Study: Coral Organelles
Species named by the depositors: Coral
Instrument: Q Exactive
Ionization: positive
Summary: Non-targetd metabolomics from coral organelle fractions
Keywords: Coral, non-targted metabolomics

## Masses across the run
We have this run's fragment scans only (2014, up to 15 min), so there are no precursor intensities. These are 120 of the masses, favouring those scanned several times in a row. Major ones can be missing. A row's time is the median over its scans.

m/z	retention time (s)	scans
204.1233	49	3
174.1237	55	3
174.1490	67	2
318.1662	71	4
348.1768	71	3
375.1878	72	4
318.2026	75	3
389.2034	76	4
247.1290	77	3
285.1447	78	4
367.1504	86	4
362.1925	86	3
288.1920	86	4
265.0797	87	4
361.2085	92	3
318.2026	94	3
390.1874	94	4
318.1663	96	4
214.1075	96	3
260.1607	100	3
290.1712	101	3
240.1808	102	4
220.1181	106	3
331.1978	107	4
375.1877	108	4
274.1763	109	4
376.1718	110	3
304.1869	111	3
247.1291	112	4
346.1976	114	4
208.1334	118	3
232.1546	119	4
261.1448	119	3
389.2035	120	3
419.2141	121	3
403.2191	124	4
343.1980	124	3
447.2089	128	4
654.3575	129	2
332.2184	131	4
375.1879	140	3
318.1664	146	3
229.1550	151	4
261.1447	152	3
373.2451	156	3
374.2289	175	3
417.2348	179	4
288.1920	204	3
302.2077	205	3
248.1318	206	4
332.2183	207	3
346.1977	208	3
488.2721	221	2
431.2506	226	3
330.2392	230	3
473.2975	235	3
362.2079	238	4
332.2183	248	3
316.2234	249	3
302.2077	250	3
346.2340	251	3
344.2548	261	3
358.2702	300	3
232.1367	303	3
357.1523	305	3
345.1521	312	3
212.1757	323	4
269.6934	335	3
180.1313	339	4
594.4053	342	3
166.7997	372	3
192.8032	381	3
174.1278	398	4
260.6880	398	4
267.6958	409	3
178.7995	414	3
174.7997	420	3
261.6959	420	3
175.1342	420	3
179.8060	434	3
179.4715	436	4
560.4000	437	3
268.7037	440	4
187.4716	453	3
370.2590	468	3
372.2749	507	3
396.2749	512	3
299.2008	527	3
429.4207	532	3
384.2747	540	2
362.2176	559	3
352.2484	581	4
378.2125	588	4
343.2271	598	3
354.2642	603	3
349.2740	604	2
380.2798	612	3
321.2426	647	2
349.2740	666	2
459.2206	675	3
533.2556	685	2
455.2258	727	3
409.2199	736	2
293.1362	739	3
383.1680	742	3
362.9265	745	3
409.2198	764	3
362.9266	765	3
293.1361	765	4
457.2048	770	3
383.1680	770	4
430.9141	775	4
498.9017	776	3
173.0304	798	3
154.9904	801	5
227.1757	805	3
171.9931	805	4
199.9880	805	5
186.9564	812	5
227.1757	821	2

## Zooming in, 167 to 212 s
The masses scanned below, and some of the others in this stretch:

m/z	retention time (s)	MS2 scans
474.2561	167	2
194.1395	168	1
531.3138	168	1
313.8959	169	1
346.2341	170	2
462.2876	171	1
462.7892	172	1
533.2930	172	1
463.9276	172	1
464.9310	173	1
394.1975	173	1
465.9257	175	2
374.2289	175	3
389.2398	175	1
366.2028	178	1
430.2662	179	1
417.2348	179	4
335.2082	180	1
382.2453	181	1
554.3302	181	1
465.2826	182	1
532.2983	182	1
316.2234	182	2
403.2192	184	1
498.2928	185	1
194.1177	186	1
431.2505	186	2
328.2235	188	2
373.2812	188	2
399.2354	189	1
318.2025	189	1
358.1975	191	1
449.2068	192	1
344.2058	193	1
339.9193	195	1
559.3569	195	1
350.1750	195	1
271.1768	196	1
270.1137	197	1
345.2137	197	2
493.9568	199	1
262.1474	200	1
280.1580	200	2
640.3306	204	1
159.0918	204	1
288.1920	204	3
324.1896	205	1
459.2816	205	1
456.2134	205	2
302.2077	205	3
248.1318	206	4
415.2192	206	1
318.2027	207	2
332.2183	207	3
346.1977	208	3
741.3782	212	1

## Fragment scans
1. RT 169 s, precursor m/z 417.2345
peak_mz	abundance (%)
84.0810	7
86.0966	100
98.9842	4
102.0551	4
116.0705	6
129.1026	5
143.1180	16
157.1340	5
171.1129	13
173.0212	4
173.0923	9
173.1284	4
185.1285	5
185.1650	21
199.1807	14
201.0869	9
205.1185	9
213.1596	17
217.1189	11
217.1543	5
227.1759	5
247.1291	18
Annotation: Ion C18H33N4O7+, likely [M+H]+ of C18H32N4O7; structure open. Confidence 0.93. Likely class: Polypeptides.
Peak assignments: 247.1291 C10H19N2O5+ | 227.1759 C12H23N2O2+ | 217.1543 C10H21N2O3+ | 217.1189 C9H17N2O4+ | 213.1596 C11H21N2O2+ | 205.1185 C8H17N2O4+ | 201.0869 C8H13N2O4+ | 199.1807 C11H23N2O+ | 185.1650 C10H21N2O+ | 185.1285 C9H17N2O2+ | 173.1284 C8H17N2O2+ | 173.0923 C7H13N2O3+ | 171.1129 C8H15N2O2+ | 157.1340 C8H17N2O+ | 143.1180 C7H15N2O+ | 129.1026 C6H13N2O+ | 116.0705 C5H10NO2+ | 102.0551 C4H8NO2+ | 86.0966 C5H12N+ | 84.0810 C5H10N+

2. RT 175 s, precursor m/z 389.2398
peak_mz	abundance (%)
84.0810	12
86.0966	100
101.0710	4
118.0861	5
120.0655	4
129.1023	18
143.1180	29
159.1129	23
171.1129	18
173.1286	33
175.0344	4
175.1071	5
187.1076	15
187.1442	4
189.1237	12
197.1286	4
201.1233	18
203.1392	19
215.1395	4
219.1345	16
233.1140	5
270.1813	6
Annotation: Ion C17H33N4O6+, likely [M+H]+ of C17H32N4O6; structure open. Confidence 0.95.
Peak assignments: 270.1813 C13H24N3O3+ | 233.1140 C9H17N2O5+ | 219.1345 C9H19N2O4+ | 215.1395 C10H19N2O3+ | 203.1392 C9H19N2O3+ | 201.1233 C9H17N2O3+ | 197.1286 C10H17N2O2+ | 189.1237 C8H17N2O3+ | 187.1442 C9H19N2O2+ | 187.1076 C8H15N2O3+ | 175.1071 C7H15N2O3+ | 173.1286 C8H17N2O2+ | 171.1129 C8H15N2O2+ | 159.1129 C7H15N2O2+ | 143.1180 C7H15N2O+ | 129.1023 C6H13N2O+ | 120.0655 C4H10NO3+ | 118.0861 C5H12NO2+ | 101.0710 C4H9N2O+ | 86.0966 C5H12N+ | 84.0810 C5H10N+

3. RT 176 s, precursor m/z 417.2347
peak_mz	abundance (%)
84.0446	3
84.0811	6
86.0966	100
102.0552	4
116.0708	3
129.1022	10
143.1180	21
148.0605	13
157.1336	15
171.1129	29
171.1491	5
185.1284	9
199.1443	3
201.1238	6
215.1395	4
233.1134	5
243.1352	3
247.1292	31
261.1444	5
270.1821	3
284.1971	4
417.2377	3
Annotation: Ion C18H33N4O7+, likely [M+H]+ of C18H32N4O7; structure open. Confidence 0.93.
Peak assignments: 417.2377 C18H33N4O7+ (precursor) | 284.1971 C14H26N3O3+ | 261.1444 C11H21N2O5+ | 247.1292 C10H19N2O5+ | 233.1134 C9H17N2O5+ | 201.1238 C9H17N2O3+ | 185.1284 C9H17N2O2+ | 171.1491 C9H19N2O+ | 171.1129 C8H15N2O2+ | 157.1336 C8H17N2O+ | 148.0605 C5H10NO4+ | 143.1180 C7H15N2O+ | 129.1022 C6H13N2O+ | 86.0966 C5H12N+ | 84.0811 C5H10N+

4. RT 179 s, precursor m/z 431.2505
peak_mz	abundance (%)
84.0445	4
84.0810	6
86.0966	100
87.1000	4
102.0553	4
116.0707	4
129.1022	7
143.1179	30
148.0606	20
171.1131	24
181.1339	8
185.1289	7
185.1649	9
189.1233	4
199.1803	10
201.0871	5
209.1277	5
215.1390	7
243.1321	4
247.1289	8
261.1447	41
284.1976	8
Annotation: Ion C19H35N4O7+, likely [M+H]+ of C19H34N4O7; structure open. Confidence 0.93.
Peak assignments: 284.1976 C14H26N3O3+ | 261.1447 C11H21N2O5+ | 247.1289 C10H19N2O5+ | 215.1390 C10H19N2O3+ | 209.1277 C11H17N2O2+ | 201.0871 C8H13N2O4+ | 199.1803 C11H23N2O+ | 185.1649 C10H21N2O+ | 185.1289 C9H17N2O2+ | 181.1339 C10H17N2O+ | 171.1131 C8H15N2O2+ | 148.0606 C5H10NO4+ | 143.1179 C7H15N2O+ | 129.1022 C6H13N2O+ | 86.0966 C5H12N+ | 84.0810 C5H10N+ | 84.0445 C4H6NO+

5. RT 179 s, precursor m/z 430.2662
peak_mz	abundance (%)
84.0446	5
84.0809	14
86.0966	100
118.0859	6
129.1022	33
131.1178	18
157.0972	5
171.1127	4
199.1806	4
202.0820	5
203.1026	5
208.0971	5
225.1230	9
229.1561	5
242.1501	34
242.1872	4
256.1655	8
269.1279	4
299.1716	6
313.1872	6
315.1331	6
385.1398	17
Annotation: Ion formula probably C19H36N5O6+. Another ion of the same compound would help confirm this. Confidence 0.64.
Peak assignments: 313.1872 C14H25N4O4+ | 299.1716 C13H23N4O4+ | 256.1655 C12H22N3O3+ | 242.1872 C12H24N3O2+ | 242.1501 C11H20N3O3+ | 225.1230 C11H17N2O3+ | 208.0971 C11H14NO3+ | 203.1026 C8H15N2O4+ | 202.0820 C7H12N3O4+ | 199.1806 C11H23N2O+ | 157.0972 C7H13N2O2+ | 131.1178 C6H15N2O+ | 129.1022 C6H13N2O+ | 118.0859 C5H12NO2+ | 86.0966 C5H12N+ | 84.0809 C5H10N+ | 84.0446 C4H6NO+

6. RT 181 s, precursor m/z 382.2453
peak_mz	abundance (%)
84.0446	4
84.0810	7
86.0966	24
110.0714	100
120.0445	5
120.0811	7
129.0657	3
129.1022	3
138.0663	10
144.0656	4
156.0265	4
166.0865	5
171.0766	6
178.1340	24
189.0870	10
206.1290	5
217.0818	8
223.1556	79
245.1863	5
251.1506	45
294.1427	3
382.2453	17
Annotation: Ion C18H32N5O4+, likely [M+H]+ of C18H31N5O4; structure open. Confidence 0.94. Likely class: Polypeptides.
Peak assignments: 382.2453 C18H32N5O4+ (precursor) | 251.1506 C12H19N4O2+ | 245.1863 C12H25N2O3+ | 223.1556 C11H19N4O+ | 206.1290 C11H16N3O+ | 189.0870 C7H13N2O4+ | 178.1340 C10H16N3+ | 171.0766 C7H11N2O3+ | 166.0865 C9H12NO2+ | 144.0656 C6H10NO3+ | 138.0663 C6H8N3O+ | 120.0811 C8H10N+ | 120.0445 C7H6NO+ | 110.0714 C5H8N3+ | 86.0966 C5H12N+ | 84.0810 C5H10N+
Ranked candidates for C18H31N5O4 [M+H]+: CC(C)CC(N)C(=O)NC(Cc1cnc[nH]1)C(=O)NC(CC(C)C)C(=O)O, p=0.15 | CCC(C)C(NC(=O)C(Cc1cnc[nH]1)NC(=O)C(N)CC(C)C)C(=O)O, p=0.09 | CCC(C)C(N)C(=O)NC(Cc1cnc[nH]1)C(=O)NC(CC(C)C)C(=O)O, p=0.05 | CCC(C)C(N)C(=O)NC(Cc1cnc[nH]1)C(=O)NC(C(=O)O)C(C)CC, p=0.04 | not listed, p=0.67

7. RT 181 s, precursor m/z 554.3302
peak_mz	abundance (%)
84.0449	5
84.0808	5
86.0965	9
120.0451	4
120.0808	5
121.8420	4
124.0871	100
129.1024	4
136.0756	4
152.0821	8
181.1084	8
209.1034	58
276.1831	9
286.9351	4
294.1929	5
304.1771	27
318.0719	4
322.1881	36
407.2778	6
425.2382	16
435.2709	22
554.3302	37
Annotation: Ion C25H44N7O7+, likely [M+H]+ of C25H43N7O7; structure open. Confidence 0.75. Likely class: Polypeptides.
Peak assignments: 554.3302 C25H44N7O7+ (precursor) | 435.2709 C21H35N6O4+ | 425.2382 C18H31N7O5+• | 322.1881 C15H24N5O3+ | 304.1771 C15H22N5O2+ | 294.1929 C14H24N5O2+ | 209.1034 C9H13N4O2+ | 181.1084 C8H13N4O+ | 152.0821 C7H10N3O+ | 136.0756 C8H10NO+ | 129.1024 C6H13N2O+ | 124.0871 C6H10N3+ | 120.0808 C8H10N+ | 86.0965 C5H12N+ | 84.0808 C5H10N+ | 84.0449 C4H6NO+

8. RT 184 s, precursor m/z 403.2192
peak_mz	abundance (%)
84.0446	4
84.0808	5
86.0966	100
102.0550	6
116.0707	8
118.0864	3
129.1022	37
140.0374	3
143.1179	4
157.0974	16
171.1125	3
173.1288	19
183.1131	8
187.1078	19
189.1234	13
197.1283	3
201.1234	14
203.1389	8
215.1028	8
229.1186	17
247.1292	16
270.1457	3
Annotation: Ion C17H31N4O7+, likely [M+H]+ of C17H30N4O7; structure open. Confidence 0.78.
Peak assignments: 247.1292 C10H19N2O5+ | 229.1186 C10H17N2O4+ | 215.1028 C9H15N2O4+ | 203.1389 C9H19N2O3+ | 201.1234 C9H17N2O3+ | 189.1234 C8H17N2O3+ | 187.1078 C8H15N2O3+ | 183.1131 C9H15N2O2+ | 173.1288 C8H17N2O2+ | 157.0974 C7H13N2O2+ | 129.1022 C6H13N2O+ | 116.0707 C5H10NO2+ | 102.0550 C4H8NO2+ | 86.0966 C5H12N+ | 84.0808 C5H10N+ | 84.0446 C4H6NO+

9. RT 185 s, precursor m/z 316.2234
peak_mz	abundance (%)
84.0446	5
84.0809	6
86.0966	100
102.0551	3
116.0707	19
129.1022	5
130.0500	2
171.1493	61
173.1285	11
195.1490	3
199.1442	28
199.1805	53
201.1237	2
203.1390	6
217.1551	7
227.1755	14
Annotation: Ion C15H30N3O4+, likely [M+H]+ of C15H29N3O4; structure open. Confidence 0.99.
Peak assignments: 227.1755 C12H23N2O2+ (loss of C3H7NO2) | 217.1551 C10H21N2O3+ (loss of C5H9NO) | 203.1390 C9H19N2O3+ | 199.1805 C11H23N2O+ | 199.1442 C10H19N2O2+ | 173.1285 C8H17N2O2+ | 171.1493 C9H19N2O+ | 129.1022 C6H13N2O+ | 116.0707 C5H10NO2+ | 86.0966 C5H12N+ | 84.0809 C5H10N+ | 84.0446 C4H6NO+
Ranked candidates for C15H29N3O4 [M+H]+: Leu-Leu-Ala, CC(C)CC(N)C(=O)NC(CC(C)C)C(=O)NC(C)C(=O)O, p=0.14 | Leu-Ile-Ala, CCC(C)C(NC(=O)C(N)CC(C)C)C(=O)NC(C)C(=O)O, p=0.06 | Ile-Leu-Ala, CCC(C)C(N)C(=O)NC(CC(C)C)C(=O)NC(C)C(=O)O, p=0.05 | Ile-Ile-Ala, CCC(C)C(N)C(=O)NC(C(=O)NC(C)C(=O)O)C(C)CC, p=0.04 | not listed, p=0.71

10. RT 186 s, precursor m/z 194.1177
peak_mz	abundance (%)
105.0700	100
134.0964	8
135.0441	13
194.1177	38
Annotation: The ion is C11H16NO2+. Confidence 1.00.
Peak assignments: 194.1177 C11H16NO2+ (precursor) | 135.0441 C8H7O2+ (loss of C3H9N) | 134.0964 C9H12N+ (loss of C2H4O2) | 105.0700 C8H9+ (loss of C3H7NO2)

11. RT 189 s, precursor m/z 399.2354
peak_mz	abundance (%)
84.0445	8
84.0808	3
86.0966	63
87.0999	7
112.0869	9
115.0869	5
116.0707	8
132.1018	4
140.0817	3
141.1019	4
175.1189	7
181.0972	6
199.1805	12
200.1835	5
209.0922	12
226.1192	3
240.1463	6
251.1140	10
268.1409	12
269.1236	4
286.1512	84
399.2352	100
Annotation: Tentatively leucylglutamylarginine, CC(C)CC(N)C(=O)NC(CCC(=O)O)C(=O)NC(CCCN=C(N)N)C(=O)O or a related isomer (C17H32N6O6, [M+H-H2O]+). Confidence 0.50.
Peak assignments: 399.2352 C17H31N6O5+ (precursor) | 286.1512 C11H20N5O4+ | 268.1409 C11H18N5O3+ | 251.1140 C11H15N4O3+ | 240.1463 C10H18N5O2+ | 209.0922 C10H13N2O3+ | 199.1805 C11H23N2O+ | 181.0972 C9H13N2O2+ | 175.1189 C6H15N4O2+ | 141.1019 C7H13N2O+ | 132.1018 C6H14NO2+ | 116.0707 C5H10NO2+ | 115.0869 C5H11N2O+ | 112.0869 C5H10N3+ | 86.0966 C5H12N+ | 84.0808 C5H10N+ | 84.0445 C4H6NO+

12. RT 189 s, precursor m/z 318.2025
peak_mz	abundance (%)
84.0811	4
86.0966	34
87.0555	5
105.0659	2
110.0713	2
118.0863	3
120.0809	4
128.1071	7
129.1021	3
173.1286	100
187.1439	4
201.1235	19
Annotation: Ion C14H28N3O5+, likely [M+H]+ of C14H27N3O5; structure open. Confidence 0.98. Likely class: Carboxylic acids and derivatives.
Peak assignments: 201.1235 C9H17N2O3+ | 187.1439 C9H19N2O2+ | 173.1286 C8H17N2O2+ | 128.1071 C7H14NO+ | 120.0809 C8H10N+ | 87.0555 C3H7N2O+ | 86.0966 C5H12N+ | 84.0811 C5H10N+
Ranked candidates for C14H27N3O5 [M+H]+: Ser-Leu-Val, CC(C)CC(NC(=O)C(N)CO)C(=O)NC(C(=O)O)C(C)C, p=0.19 | Ser-Ile-Val, CCC(C)C(NC(=O)C(N)CO)C(=O)NC(C(=O)O)C(C)C, p=0.11 | not listed, p=0.70

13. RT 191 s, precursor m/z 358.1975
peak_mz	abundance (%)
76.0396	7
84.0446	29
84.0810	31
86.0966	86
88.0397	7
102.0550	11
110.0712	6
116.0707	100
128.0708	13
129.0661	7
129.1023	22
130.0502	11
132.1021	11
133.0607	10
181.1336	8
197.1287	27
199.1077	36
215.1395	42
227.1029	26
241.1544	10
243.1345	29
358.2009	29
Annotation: Tentatively Glu-Leu-Pro, CC(C)CC(NC(=O)C(N)CCC(=O)O)C(=O)N1CCCC1C(=O)O or a related isomer (C16H27N3O6, [M+H]+). Confidence 0.51.
Peak assignments: 358.2009 C16H28N3O6+ (precursor) | 243.1345 C11H19N2O4+ | 241.1544 C12H21N2O3+ | 227.1029 C10H15N2O4+ | 215.1395 C10H19N2O3+ | 199.1077 C9H15N2O3+ | 197.1287 C10H17N2O2+ | 181.1336 C10H17N2O+ | 133.0607 C4H9N2O3+ | 132.1021 C6H14NO2+ | 130.0502 C5H8NO3+ | 129.1023 C6H13N2O+ | 129.0661 C5H9N2O2+ | 128.0708 C6H10NO2+ | 116.0707 C5H10NO2+ | 110.0712 C5H8N3+ | 102.0550 C4H8NO2+ | 88.0397 C3H6NO2+ | 86.0966 C5H12N+ | 84.0810 C5H10N+ | 84.0446 C4H6NO+ | 76.0396 C2H6NO2+
Ranked candidates for C16H27N3O6 [M+H]+: Glu-Leu-Pro, CC(C)CC(NC(=O)C(N)CCC(=O)O)C(=O)N1CCCC1C(=O)O, p=0.27 | Glu-Ile-Pro, CCC(C)C(NC(=O)C(N)CCC(=O)O)C(=O)N1CCCC1C(=O)O, p=0.12 | not listed, p=0.61

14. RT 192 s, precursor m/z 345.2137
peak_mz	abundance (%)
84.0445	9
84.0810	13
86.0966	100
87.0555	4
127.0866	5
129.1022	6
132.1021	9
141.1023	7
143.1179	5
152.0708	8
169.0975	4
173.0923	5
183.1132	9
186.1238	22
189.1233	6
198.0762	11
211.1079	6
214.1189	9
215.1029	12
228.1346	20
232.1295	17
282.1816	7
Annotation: Ion C15H29N4O5+, likely [M+H]+ of C15H28N4O5; structure open. Confidence 0.95.
Peak assignments: 282.1816 C14H24N3O3+ (loss of CH5NO2) | 232.1295 C9H18N3O4+ | 228.1346 C10H18N3O3+ | 215.1029 C9H15N2O4+ | 214.1189 C9H16N3O3+ | 211.1079 C10H15N2O3+ | 198.0762 C9H12NO4+ | 189.1233 C8H17N2O3+ | 186.1238 C8H16N3O2+ | 183.1132 C9H15N2O2+ | 173.0923 C7H13N2O3+ | 169.0975 C8H13N2O2+ | 152.0708 C8H10NO2+ | 143.1179 C7H15N2O+ | 141.1023 C7H13N2O+ | 132.1021 C6H14NO2+ | 129.1022 C6H13N2O+ | 127.0866 C6H11N2O+ | 87.0555 C3H7N2O+ | 86.0966 C5H12N+ | 84.0810 C5H10N+ | 84.0445 C4H6NO+

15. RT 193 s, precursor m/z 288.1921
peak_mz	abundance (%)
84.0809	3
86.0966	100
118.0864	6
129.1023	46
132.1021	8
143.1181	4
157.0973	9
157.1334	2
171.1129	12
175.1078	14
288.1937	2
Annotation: Ion C13H26N3O4+, likely [M+H]+ of C13H25N3O4; structure open. Confidence 1.00.
Peak assignments: 288.1937 C13H26N3O4+ (precursor) | 175.1078 C7H15N2O3+ | 171.1129 C8H15N2O2+ | 157.0973 C7H13N2O2+ | 143.1181 C7H15N2O+ | 132.1021 C6H14NO2+ | 129.1023 C6H13N2O+ | 118.0864 C5H12NO2+ | 86.0966 C5H12N+
Ranked candidates for C13H25N3O4 [M+H]+: Gly-Val-Leu, CC(C)CC(NC(=O)C(NC(=O)CN)C(C)C)C(=O)O, p=0.10 | Gly-Leu-Val, CC(C)CC(NC(=O)CN)C(=O)NC(C(=O)O)C(C)C, p=0.08 | Leu-Gly-Val, CC(C)CC(N)C(=O)NCC(=O)NC(C(=O)O)C(C)C, p=0.07 | Gly-Ile-Val, CCC(C)C(NC(=O)CN)C(=O)NC(C(=O)O)C(C)C, p=0.06 | Gly-Val-Ile, CCC(C)C(NC(=O)C(NC(=O)CN)C(C)C)C(=O)O, p=0.05 | not listed, p=0.64

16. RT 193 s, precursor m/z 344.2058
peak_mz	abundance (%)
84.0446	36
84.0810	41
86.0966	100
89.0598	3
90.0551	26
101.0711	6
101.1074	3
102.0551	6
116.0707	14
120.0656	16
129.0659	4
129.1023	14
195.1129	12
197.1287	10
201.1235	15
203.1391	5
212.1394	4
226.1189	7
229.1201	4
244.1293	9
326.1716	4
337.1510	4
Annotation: Small ions: 129.1023 C6H13N2O+, 120.0656 C4H10NO3+, 116.0707 C5H10NO2+, 102.0551 C4H8NO2+, 101.0711 C4H9N2O+, 90.0551 C3H8NO2+, 86.0966 C5H12N+, 84.0810 C5H10N+, 84.0446 C4H6NO+. Often a marker: 86.0966 (leucine or isoleucine immonium), 84.0810 (lysine or pipecolate immonium), 84.0446 (glutamate or glutamine fragment); isomers are possible.

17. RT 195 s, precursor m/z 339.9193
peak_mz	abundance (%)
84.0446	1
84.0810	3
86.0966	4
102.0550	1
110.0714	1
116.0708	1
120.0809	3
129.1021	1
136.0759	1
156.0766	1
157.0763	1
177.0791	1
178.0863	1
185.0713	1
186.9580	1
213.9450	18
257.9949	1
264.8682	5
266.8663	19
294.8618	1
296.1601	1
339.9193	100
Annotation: Small ions: 136.0759 C8H10NO+, 129.1021 C6H13N2O+, 120.0809 C8H10N+, 110.0714 C5H8N3+, 86.0966 C5H12N+, 84.0810 C5H10N+, 84.0446 C4H6NO+. Often a marker: 120.0809 (phenylalanine immonium), 86.0966 (leucine or isoleucine immonium); isomers are possible.

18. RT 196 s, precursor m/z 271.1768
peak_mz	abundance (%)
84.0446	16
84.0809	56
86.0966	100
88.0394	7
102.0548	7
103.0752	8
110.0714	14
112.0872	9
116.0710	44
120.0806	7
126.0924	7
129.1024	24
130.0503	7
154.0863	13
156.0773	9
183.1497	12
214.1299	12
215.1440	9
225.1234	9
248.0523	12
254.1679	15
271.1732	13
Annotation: Ion formula probably C12H23N4O3+. Confidence 0.54.
Peak assignments: 225.1234 C11H17N2O3+ (loss of CH6N2) | 183.1497 C10H19N2O+ (loss of C2H4N2O2) | 156.0773 C6H10N3O2+ | 154.0863 C8H12NO2+ | 130.0503 C5H8NO3+ | 129.1024 C6H13N2O+ | 126.0924 C7H12NO+ | 120.0806 C8H10N+ | 116.0710 C5H10NO2+ | 112.0872 C5H10N3+ | 110.0714 C5H8N3+ | 103.0752 C5H11O2+ | 102.0548 C4H8NO2+ | 88.0394 C3H6NO2+ | 86.0966 C5H12N+ | 84.0809 C5H10N+ | 84.0446 C4H6NO+

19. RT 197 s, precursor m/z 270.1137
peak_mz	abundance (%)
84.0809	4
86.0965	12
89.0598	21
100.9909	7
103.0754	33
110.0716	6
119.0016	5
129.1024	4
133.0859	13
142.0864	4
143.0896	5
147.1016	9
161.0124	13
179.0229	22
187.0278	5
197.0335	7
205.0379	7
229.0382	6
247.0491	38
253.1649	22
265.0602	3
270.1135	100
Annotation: Ion C11H21NNaO3S+, likely [M+Na]+ of C11H21NO3S; structure open. Confidence 0.79. Likely class: Carboxylic acids and derivatives. Another ion of the same compound would help confirm this.
Peak assignments: 270.1135 C11H21NNaO3S+ (precursor) | 147.1016 C7H15O3+ | 143.0896 C8H15S+ | 142.0864 C7H12NO2+ | 103.0754 C5H11O2+ | 86.0965 C5H12N+ | 84.0809 C5H10N+

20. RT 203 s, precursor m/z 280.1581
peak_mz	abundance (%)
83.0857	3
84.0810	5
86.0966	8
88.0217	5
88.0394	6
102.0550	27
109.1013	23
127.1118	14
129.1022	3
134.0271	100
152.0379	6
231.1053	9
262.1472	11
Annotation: Ion C12H26NO4S+, likely [M+H]+ of C12H25NO4S; structure open. Confidence 0.83. Likely class: Carboxylic acids and derivatives.
Peak assignments: 262.1472 C12H24NO3S+ (loss of H2O) | 231.1053 C11H19O3S+ | 152.0379 C4H10NO3S+ | 134.0271 C4H8NO2S+ | 127.1118 C8H15O+ | 109.1013 C8H13+ | 102.0550 C4H8NO2+ | 88.0394 C3H6NO2+ | 88.0217 C3H6NS+ | 86.0966 C5H12N+ | 84.0810 C5H10N+

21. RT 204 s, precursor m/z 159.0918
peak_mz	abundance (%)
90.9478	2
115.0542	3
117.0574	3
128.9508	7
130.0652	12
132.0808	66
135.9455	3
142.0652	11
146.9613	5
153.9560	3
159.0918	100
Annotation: Ion C10H11N2+, likely [M+H]+ of C10H10N2; structure open. Confidence 0.80.
Peak assignments: 159.0918 C10H11N2+ (precursor) | 142.0652 C10H8N+ (loss of NH3) | 132.0808 C9H10N+ (loss of HCN) | 130.0652 C9H8N+ (loss of CH3N) | 115.0542 C9H7+ (loss of CH4N2)

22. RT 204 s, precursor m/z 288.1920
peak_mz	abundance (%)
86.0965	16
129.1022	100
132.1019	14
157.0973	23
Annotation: Ion C13H26N3O4+, likely [M+H]+ of C13H25N3O4; structure open. Confidence 0.98. Likely class: Carboxylic acids and derivatives.
Peak assignments: 157.0973 C7H13N2O2+ | 132.1019 C6H14NO2+ | 129.1022 C6H13N2O+ | 86.0965 C5H12N+
Ranked candidates for C13H25N3O4 [M+H]+: Gly-Val-Leu, CC(C)CC(NC(=O)C(NC(=O)CN)C(C)C)C(=O)O, p=0.32 | Gly-Val-Ile, CCC(C)C(NC(=O)C(NC(=O)CN)C(C)C)C(=O)O, p=0.07 | not listed, p=0.61

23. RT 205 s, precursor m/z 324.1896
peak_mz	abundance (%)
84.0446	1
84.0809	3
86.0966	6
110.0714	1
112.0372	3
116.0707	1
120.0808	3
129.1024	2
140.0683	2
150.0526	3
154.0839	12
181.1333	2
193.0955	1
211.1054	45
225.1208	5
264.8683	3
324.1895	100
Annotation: Ion C14H27N3NaO4+, likely [M+Na]+ of C14H27N3O4; structure open. Confidence 0.86.
Peak assignments: 324.1895 C14H27N3NaO4+ (precursor) | 225.1208 C9H18N2NaO3+ (loss of C5H9NO) | 211.1054 C8H16N2NaO3+ | 181.1333 C10H17N2O+ | 154.0839 C6H13NNaO2+ | 150.0526 C6H9NNaO2+ | 140.0683 C5H11NNaO2+ | 129.1024 C6H13N2O+ | 120.0808 C8H10N+ | 112.0372 C3H7NNaO2+ | 86.0966 C5H12N+ | 84.0809 C5H10N+

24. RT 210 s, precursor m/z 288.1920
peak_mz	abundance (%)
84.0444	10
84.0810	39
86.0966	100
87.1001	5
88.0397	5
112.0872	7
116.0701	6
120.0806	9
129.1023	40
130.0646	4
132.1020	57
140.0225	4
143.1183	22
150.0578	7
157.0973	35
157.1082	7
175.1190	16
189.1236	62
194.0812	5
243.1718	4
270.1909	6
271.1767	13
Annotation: Ion C13H26N3O4+, likely [M+H]+ of C13H25N3O4; structure open. Confidence 0.96. Likely class: Polypeptides.
Peak assignments: 189.1236 C8H17N2O3+ (loss of C5H9NO) | 157.0973 C7H13N2O2+ | 143.1183 C7H15N2O+ | 132.1020 C6H14NO2+ | 129.1023 C6H13N2O+ | 120.0806 C8H10N+ | 116.0701 C5H10NO2+ | 112.0872 C5H10N3+ | 88.0397 C3H6NO2+ | 86.0966 C5H12N+ | 84.0810 C5H10N+ | 84.0444 C4H6NO+
Ranked candidates for C13H25N3O4 [M+H]+: Val-Gly-Leu, CC(C)CC(NC(=O)CNC(=O)C(N)C(C)C)C(=O)O, p=0.23 | Val-Gly-Ile, CCC(C)C(NC(=O)CNC(=O)C(N)C(C)C)C(=O)O, p=0.16 | not listed, p=0.61

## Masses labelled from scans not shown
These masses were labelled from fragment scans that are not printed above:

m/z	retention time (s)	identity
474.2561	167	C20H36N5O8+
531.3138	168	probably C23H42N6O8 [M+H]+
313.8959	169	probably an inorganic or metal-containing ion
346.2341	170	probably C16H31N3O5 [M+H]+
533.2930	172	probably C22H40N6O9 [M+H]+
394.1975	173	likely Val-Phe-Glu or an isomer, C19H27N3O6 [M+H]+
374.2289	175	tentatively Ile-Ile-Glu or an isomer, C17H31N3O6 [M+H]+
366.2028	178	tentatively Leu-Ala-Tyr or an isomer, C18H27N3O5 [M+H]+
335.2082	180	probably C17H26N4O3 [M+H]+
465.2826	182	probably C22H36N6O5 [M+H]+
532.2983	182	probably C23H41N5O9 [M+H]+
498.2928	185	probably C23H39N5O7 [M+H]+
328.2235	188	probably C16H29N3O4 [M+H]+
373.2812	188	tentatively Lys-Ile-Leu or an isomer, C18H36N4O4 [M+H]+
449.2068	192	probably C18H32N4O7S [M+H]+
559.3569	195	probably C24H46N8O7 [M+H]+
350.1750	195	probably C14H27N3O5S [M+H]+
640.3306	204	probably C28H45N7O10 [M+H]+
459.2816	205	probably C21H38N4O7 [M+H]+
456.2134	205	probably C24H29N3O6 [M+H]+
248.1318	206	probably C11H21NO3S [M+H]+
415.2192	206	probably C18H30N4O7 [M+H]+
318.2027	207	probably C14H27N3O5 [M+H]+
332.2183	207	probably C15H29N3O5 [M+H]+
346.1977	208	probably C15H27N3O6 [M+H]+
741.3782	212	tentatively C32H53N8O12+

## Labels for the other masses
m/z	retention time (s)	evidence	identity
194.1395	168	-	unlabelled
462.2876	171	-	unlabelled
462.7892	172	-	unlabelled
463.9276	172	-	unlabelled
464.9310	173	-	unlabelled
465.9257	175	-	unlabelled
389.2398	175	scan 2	probably C17H32N4O6 [M+H]+
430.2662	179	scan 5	tentatively C19H36N5O6+
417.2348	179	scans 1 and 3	probably C18H32N4O7 [M+H]+
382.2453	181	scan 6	probably C18H31N5O4 [M+H]+
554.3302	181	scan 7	probably C25H43N7O7 [M+H]+
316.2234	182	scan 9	probably C15H29N3O4 [M+H]+
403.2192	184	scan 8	probably C17H30N4O7 [M+H]+
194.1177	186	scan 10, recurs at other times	C11H16NO2+ (perhaps background, or a peak's tail)
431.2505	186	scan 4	probably C19H34N4O7 [M+H]+
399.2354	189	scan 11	tentatively leucylglutamylarginine or an isomer, C17H32N6O6 [M+H-H2O]+
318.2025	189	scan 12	probably C14H27N3O5 [M+H]+
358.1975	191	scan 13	tentatively Glu-Leu-Pro or an isomer, C16H27N3O6 [M+H]+
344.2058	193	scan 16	unlabelled
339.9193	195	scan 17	unlabelled
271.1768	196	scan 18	tentatively C12H23N4O3+
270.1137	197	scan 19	probably C11H21NO3S [M+Na]+
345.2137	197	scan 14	probably C15H28N4O5 [M+H]+
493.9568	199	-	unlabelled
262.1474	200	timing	probably [M+H-H2O]+ of the molecule that gives 280.1580 (C12H25NO4S)
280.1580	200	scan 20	probably C12H25NO4S [M+H]+
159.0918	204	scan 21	probably C10H10N2 [M+H]+
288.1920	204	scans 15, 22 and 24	probably C13H25N3O4 [M+H]+
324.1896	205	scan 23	probably C14H27N3O4 [M+Na]+
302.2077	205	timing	probably [M+H]+ of the molecule that gives 324.1896 (C14H27N3O4)

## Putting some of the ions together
- At 200 s, 2 masses probably come from one molecule, C12H25NO4S: 280.1580 [M+H]+ and 262.1474 [M+H-H2O]+.
- At 205 s, 2 masses probably come from one molecule, C14H27N3O4: 324.1896 [M+Na]+ and 302.2077 [M+H]+.